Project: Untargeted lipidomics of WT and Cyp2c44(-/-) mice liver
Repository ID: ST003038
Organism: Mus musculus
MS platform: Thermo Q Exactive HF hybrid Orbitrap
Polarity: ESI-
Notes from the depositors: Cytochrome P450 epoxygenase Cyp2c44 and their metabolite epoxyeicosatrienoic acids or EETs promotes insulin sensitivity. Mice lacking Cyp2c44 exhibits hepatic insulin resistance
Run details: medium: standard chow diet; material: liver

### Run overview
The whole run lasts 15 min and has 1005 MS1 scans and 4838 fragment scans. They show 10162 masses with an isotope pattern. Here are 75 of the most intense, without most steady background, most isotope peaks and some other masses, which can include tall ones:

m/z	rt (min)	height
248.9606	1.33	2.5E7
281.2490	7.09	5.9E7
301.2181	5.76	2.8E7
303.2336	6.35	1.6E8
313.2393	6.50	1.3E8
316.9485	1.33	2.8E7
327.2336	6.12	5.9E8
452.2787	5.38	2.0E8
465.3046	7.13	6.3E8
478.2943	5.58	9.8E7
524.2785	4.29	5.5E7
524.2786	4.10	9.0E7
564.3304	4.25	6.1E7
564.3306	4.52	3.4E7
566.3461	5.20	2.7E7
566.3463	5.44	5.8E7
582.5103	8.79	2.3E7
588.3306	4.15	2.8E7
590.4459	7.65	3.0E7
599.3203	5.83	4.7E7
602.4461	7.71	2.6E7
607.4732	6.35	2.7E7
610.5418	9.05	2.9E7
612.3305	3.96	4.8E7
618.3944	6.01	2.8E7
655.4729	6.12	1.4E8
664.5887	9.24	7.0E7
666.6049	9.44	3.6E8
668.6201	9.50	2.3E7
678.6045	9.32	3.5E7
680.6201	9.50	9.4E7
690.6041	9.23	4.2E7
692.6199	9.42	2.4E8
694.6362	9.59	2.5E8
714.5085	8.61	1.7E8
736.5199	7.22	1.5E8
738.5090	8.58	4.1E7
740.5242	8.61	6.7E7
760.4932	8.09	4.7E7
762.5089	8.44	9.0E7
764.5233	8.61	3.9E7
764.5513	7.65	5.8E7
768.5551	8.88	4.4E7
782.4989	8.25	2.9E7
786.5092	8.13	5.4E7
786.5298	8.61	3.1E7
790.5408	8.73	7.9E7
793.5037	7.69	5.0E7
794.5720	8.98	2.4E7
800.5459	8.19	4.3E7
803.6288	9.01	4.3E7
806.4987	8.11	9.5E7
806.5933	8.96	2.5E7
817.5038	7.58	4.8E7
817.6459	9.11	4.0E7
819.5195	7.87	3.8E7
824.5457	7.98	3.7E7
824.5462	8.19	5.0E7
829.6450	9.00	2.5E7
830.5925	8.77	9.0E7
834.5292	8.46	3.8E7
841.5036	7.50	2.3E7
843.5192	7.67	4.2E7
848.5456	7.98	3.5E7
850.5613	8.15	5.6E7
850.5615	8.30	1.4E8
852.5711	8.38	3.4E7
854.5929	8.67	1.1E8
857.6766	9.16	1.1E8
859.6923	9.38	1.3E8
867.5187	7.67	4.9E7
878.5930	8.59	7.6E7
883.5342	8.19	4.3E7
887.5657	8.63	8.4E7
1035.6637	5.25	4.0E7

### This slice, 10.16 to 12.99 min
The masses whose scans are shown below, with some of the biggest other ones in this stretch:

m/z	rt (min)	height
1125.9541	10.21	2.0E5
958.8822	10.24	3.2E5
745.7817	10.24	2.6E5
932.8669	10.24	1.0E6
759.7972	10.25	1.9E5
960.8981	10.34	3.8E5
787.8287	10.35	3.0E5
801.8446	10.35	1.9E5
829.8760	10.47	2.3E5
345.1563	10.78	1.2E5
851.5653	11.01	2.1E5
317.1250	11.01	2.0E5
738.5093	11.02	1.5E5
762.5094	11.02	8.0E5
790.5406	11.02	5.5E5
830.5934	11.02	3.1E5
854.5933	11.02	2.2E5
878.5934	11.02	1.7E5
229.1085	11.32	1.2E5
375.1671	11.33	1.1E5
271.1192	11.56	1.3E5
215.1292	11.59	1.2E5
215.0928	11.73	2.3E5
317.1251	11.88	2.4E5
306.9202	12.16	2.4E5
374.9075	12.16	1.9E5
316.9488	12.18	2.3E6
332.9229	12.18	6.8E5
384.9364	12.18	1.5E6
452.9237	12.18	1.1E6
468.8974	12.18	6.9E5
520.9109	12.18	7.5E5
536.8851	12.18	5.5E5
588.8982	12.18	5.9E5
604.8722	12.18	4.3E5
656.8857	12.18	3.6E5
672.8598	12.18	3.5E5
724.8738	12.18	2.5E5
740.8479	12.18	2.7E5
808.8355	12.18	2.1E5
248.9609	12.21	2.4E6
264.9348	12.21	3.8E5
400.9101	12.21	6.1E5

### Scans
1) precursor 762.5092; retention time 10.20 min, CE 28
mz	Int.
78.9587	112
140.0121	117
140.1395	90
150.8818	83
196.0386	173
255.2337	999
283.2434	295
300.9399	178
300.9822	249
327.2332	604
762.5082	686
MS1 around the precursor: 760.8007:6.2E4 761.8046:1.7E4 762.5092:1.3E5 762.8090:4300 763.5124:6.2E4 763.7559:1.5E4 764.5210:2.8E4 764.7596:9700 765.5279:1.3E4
The fragments point to phosphatidylethanolamine: PE 16:0_22:6, C43H74NO8P, [M-H]-. Chain lengths come from the fragments; sn-positions and double-bond positions are open.
Assigned peaks:
  78.9587 O3P-
  140.0121 C2H7NO4P-
  196.0386 C5H11NO5P-
  255.2337 C16H31O2-
  283.2434 C21H31-
  327.2332 C22H31O2-
  762.5082 precursor

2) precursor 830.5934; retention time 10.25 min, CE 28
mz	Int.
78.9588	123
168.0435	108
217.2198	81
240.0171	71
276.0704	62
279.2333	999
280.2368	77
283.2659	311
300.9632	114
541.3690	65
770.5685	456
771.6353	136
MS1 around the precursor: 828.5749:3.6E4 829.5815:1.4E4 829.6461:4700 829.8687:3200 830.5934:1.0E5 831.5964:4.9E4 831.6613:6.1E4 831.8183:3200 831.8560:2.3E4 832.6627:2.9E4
phosphatidylcholine; PC 18:0_18:2; C44H84NO8P; [M+HCOO]-.
Assigned peaks:
  78.9588 O3P-
  168.0435 C4H11NO4P-
  279.2333 C18H31O2-
  541.3690 C30H54O6P-

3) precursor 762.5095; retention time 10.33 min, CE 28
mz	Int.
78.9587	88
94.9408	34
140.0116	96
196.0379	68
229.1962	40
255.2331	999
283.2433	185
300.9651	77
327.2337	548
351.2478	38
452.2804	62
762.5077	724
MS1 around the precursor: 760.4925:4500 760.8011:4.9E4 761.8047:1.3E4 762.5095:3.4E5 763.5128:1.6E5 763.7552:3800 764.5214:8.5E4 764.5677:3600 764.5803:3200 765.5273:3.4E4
[M-H]- of PE 16:0_22:6, C43H74NO8P (rule-based lipid annotation).
Assigned peaks:
  78.9587 O3P-
  140.0116 C2H7NO4P-
  196.0379 C5H11NO5P-
  229.1962 C17H25-
  255.2331 C16H31O2-
  283.2433 C21H31-
  327.2337 C22H31O2-
  762.5077 precursor

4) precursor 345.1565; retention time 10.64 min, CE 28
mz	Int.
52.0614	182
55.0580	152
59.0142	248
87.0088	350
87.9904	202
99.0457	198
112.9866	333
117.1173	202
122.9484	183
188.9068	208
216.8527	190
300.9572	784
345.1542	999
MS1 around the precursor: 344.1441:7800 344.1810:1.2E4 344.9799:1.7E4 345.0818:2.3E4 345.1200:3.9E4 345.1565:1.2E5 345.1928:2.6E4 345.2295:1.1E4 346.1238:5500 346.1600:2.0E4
Ion formula probably C16H25O8-. A better scan would help confirm this.

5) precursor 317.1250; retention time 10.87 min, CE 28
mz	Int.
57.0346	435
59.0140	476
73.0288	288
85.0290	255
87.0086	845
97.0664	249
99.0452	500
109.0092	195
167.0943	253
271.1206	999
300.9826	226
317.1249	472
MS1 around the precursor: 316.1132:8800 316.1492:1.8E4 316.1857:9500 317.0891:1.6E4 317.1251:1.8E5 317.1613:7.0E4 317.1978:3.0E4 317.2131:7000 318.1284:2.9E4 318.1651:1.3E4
Composition C14H21O8-; not identified further. Estimated probability 0.94.
Assigned peaks:
  57.0346 C3H5O-
  59.0140 C2H3O2-
  73.0288 C3H5O2-
  85.0290 C4H5O2-
  87.0086 C3H3O3-
  97.0664 C6H9O-
  99.0452 C5H7O2-
  317.1249 precursor

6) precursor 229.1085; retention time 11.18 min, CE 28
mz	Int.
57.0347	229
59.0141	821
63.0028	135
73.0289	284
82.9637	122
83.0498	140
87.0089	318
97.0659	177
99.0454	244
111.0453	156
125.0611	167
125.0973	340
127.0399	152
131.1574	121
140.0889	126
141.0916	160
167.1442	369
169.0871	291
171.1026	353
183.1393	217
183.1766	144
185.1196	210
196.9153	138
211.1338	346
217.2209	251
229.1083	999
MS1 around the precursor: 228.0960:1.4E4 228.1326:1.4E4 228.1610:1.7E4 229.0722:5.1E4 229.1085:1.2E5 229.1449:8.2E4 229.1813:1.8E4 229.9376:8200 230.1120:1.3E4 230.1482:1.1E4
Composition C11H17O5-; not identified further. Estimated probability 0.98.
Assigned peaks:
  57.0347 C3H5O-
  59.0141 C2H3O2-
  73.0289 C3H5O2-
  83.0498 C5H7O-
  87.0089 C3H3O3-
  97.0659 C6H9O-
  99.0454 C5H7O2-
  111.0453 C6H7O2-
  125.0611 C7H9O2-
  125.0973 C8H13O-
  127.0399 C6H7O3-
  141.0916 C8H13O2-
  169.0871 C9H13O3-
  171.1026 C9H15O3-
  185.1196 C10H17O3-
  229.1083 precursor

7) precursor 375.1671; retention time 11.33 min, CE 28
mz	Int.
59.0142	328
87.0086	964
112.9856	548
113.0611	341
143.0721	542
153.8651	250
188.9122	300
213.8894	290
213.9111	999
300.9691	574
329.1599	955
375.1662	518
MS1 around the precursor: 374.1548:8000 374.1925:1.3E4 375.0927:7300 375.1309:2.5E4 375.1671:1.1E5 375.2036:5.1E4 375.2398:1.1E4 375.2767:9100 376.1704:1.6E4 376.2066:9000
Ion formula probably C17H27O9-. A better scan would help confirm this. Estimated probability 0.78. The spectrum may be mixed.
Assigned peaks:
  59.0142 C2H3O2-
  87.0086 C3H3O3-
  113.0611 C6H9O2-
  143.0721 C7H11O3-
  329.1599 C16H25O7-
  375.1662 precursor

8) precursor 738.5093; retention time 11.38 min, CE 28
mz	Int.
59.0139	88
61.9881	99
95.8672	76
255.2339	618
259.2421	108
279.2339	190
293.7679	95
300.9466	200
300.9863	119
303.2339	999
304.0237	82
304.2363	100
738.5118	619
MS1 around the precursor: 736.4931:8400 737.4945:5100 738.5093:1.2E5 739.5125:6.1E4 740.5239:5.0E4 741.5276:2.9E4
Ion C41H73NO8P-, likely [M-H]- of C41H74NO8P; structure open. Estimated probability 0.98. Class: Glycerophospholipids.
Assigned peaks:
  59.0139 C2H3O2-
  255.2339 C16H31O2-
  279.2339 C18H31O2-
  303.2339 C20H31O2-
  304.0237 C10H11NO8P-
  738.5118 precursor

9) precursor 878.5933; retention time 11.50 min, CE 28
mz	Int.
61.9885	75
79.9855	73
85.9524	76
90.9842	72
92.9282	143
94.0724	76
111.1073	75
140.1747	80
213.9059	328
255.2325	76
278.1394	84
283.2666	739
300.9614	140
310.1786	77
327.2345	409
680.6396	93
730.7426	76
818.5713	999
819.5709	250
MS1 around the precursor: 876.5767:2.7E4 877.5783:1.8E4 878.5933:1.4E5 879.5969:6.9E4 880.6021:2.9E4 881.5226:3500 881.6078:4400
Level 3: PC 18:0_22:6 | C48H84NO8P | [M+HCOO]-.
Assigned peaks:
  255.2325 C16H31O2-
  278.1394 C15H20NO4-
  310.1786 C13H29NO5P-
  327.2345 C22H31O2-
  818.5713 C47H81NO8P-

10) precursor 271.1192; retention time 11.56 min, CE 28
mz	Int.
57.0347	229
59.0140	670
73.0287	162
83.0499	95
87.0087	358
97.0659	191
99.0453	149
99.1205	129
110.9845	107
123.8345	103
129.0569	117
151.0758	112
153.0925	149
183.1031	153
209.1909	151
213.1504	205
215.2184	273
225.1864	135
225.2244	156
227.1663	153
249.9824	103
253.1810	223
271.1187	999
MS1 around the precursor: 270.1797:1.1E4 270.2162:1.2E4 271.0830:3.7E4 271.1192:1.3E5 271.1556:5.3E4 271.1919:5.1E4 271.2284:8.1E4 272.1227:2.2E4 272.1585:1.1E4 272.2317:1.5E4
Composition C13H19O6-; not identified further. A better scan would help confirm this. Estimated probability 0.92. The spectrum may be mixed.
Assigned peaks:
  57.0347 C3H5O-
  59.0140 C2H3O2-
  73.0287 C3H5O2-
  83.0499 C5H7O-
  87.0087 C3H3O3-
  97.0659 C6H9O-
  99.0453 C5H7O2-
  129.0569 C6H9O3-
  151.0758 C9H11O2-
  153.0925 C9H13O2-
  183.1031 C10H15O3-
  271.1187 precursor

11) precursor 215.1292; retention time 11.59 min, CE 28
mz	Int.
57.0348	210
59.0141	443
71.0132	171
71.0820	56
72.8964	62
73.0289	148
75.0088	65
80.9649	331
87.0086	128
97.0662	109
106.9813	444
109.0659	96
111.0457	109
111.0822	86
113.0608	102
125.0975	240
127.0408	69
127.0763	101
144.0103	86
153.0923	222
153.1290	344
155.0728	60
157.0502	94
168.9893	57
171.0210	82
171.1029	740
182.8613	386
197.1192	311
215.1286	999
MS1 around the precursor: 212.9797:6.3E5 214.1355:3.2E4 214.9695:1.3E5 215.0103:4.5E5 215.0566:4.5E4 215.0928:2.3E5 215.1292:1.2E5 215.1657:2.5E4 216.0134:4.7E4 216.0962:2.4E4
Composition C11H19O4-; not identified further. Estimated probability 1.00.
Assigned peaks:
  57.0348 C3H5O-
  59.0141 C2H3O2-
  71.0132 C3H3O2-
  73.0289 C3H5O2-
  75.0088 C2H3O3-
  87.0086 C3H3O3-
  97.0662 C6H9O-
  109.0659 C7H9O-
  111.0457 C6H7O2-
  111.0822 C7H11O-
  113.0608 C6H9O2-
  125.0975 C8H13O-
  127.0408 C6H7O3-
  127.0763 C7H11O2-
  153.0923 C9H13O2-
  153.1290 C10H17O-
  157.0502 C7H9O4-
  171.1029 C9H15O3-
  197.1192 C11H17O3-
  215.1286 precursor

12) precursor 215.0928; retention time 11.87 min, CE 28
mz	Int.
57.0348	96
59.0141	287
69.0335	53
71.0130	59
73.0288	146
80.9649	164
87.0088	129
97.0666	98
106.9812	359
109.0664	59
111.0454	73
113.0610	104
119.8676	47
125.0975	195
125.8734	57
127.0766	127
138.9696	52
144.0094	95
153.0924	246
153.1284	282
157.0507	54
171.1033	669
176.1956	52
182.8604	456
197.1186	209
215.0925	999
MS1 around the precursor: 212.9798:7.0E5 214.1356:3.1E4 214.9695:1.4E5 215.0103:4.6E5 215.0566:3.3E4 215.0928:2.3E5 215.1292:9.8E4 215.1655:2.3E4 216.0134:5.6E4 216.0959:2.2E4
Composition C10H15O5-; not identified further. Estimated probability 1.00.
Assigned peaks:
  57.0348 C3H5O-
  59.0141 C2H3O2-
  71.0130 C3H3O2-
  73.0288 C3H5O2-
  87.0088 C3H3O3-
  97.0666 C6H9O-
  109.0664 C7H9O-
  111.0454 C6H7O2-
  113.0610 C6H9O2-
  125.0975 C8H13O-
  127.0766 C7H11O2-
  153.0924 C9H13O2-
  157.0507 C7H9O4-
  171.1033 C9H15O3-
  215.0925 precursor

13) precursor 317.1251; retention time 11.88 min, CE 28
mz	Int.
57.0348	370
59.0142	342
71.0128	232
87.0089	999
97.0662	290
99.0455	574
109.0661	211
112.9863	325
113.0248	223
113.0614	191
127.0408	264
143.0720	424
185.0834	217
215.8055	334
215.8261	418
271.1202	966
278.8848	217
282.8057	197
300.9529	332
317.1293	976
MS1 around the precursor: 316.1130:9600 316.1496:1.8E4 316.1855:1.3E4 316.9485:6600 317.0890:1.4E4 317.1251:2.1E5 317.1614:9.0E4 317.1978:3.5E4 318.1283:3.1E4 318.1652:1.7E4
Precursor loses CH2O2 to 271.1202, C5H8O4 to 185.0834. Tentative formulas, best first: C14H21O8-, score 0.89. Assuming C14H21O8-: assigned product ions: 271.1202 C13H19O6-, 143.0720 C7H11O3-, 127.0408 C6H7O3-, 113.0614 C6H9O2-, 113.0248 C5H5O3-, 109.0661 C7H9O-, 99.0455 C5H7O2-, 97.0662 C6H9O-, 87.0089 C3H3O3-, 59.0142 C2H3O2-, 57.0348 C3H5O-. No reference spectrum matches.

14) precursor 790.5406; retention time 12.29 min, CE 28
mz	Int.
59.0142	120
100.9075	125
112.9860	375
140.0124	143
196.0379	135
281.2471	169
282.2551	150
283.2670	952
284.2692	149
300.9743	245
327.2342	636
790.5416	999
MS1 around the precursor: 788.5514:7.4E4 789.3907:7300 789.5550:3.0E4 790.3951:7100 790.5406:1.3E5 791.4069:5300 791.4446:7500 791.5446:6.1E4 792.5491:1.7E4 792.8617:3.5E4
Composition C45H77NO8P-; not identified further.

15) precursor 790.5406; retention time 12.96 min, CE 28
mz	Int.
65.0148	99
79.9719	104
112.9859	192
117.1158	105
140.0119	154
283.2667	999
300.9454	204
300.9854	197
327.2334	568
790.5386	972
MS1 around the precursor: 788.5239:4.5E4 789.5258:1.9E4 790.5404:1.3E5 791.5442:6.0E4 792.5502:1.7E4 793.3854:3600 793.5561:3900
Composition C45H77NO8P-; not identified further.

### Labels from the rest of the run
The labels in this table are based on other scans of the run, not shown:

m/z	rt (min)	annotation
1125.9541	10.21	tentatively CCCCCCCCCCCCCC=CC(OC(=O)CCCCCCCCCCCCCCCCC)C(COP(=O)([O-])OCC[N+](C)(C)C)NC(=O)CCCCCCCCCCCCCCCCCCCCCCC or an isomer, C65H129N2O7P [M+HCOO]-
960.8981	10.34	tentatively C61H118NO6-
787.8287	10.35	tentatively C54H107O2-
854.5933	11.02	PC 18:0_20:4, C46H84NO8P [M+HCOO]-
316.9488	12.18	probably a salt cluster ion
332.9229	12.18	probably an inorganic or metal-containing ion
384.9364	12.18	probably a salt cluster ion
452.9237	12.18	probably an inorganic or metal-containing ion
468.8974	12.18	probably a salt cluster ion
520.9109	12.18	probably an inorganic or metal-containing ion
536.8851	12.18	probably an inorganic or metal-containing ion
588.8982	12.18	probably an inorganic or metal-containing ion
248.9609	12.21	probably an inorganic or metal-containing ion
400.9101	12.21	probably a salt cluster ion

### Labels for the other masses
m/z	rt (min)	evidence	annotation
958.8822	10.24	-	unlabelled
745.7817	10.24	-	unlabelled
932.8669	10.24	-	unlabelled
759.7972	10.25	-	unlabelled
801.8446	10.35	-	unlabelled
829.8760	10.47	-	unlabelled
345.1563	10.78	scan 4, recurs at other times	tentatively C16H25O8- (perhaps background, or a peak's tail)
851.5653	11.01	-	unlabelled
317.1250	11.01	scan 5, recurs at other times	C14H21O8- (perhaps background, or a peak's tail)
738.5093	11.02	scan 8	probably C41H74NO8P [M-H]-
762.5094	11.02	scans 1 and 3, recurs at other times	PE 16:0_22:6, C43H74NO8P [M-H]- (perhaps background, or a peak's tail)
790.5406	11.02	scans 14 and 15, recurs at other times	probably C45H77NO8P- (perhaps background, or a peak's tail)
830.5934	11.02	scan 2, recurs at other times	PC 18:0_18:2, C44H84NO8P [M+HCOO]- (perhaps background, or a peak's tail)
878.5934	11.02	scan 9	PC 18:0_22:6, C48H84NO8P [M+HCOO]-
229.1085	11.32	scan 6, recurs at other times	C11H17O5- (perhaps background, or a peak's tail)
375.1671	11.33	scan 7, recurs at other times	tentatively C17H27O9- (the spectrum may be mixed) (perhaps background, or a peak's tail)
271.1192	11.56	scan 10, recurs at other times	probably C13H19O6- (the spectrum may be mixed) (perhaps background, or a peak's tail)
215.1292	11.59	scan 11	C11H19O4-
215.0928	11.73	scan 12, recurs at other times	C10H15O5- (perhaps background, or a peak's tail)
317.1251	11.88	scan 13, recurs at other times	unlabelled (perhaps background, or a peak's tail)
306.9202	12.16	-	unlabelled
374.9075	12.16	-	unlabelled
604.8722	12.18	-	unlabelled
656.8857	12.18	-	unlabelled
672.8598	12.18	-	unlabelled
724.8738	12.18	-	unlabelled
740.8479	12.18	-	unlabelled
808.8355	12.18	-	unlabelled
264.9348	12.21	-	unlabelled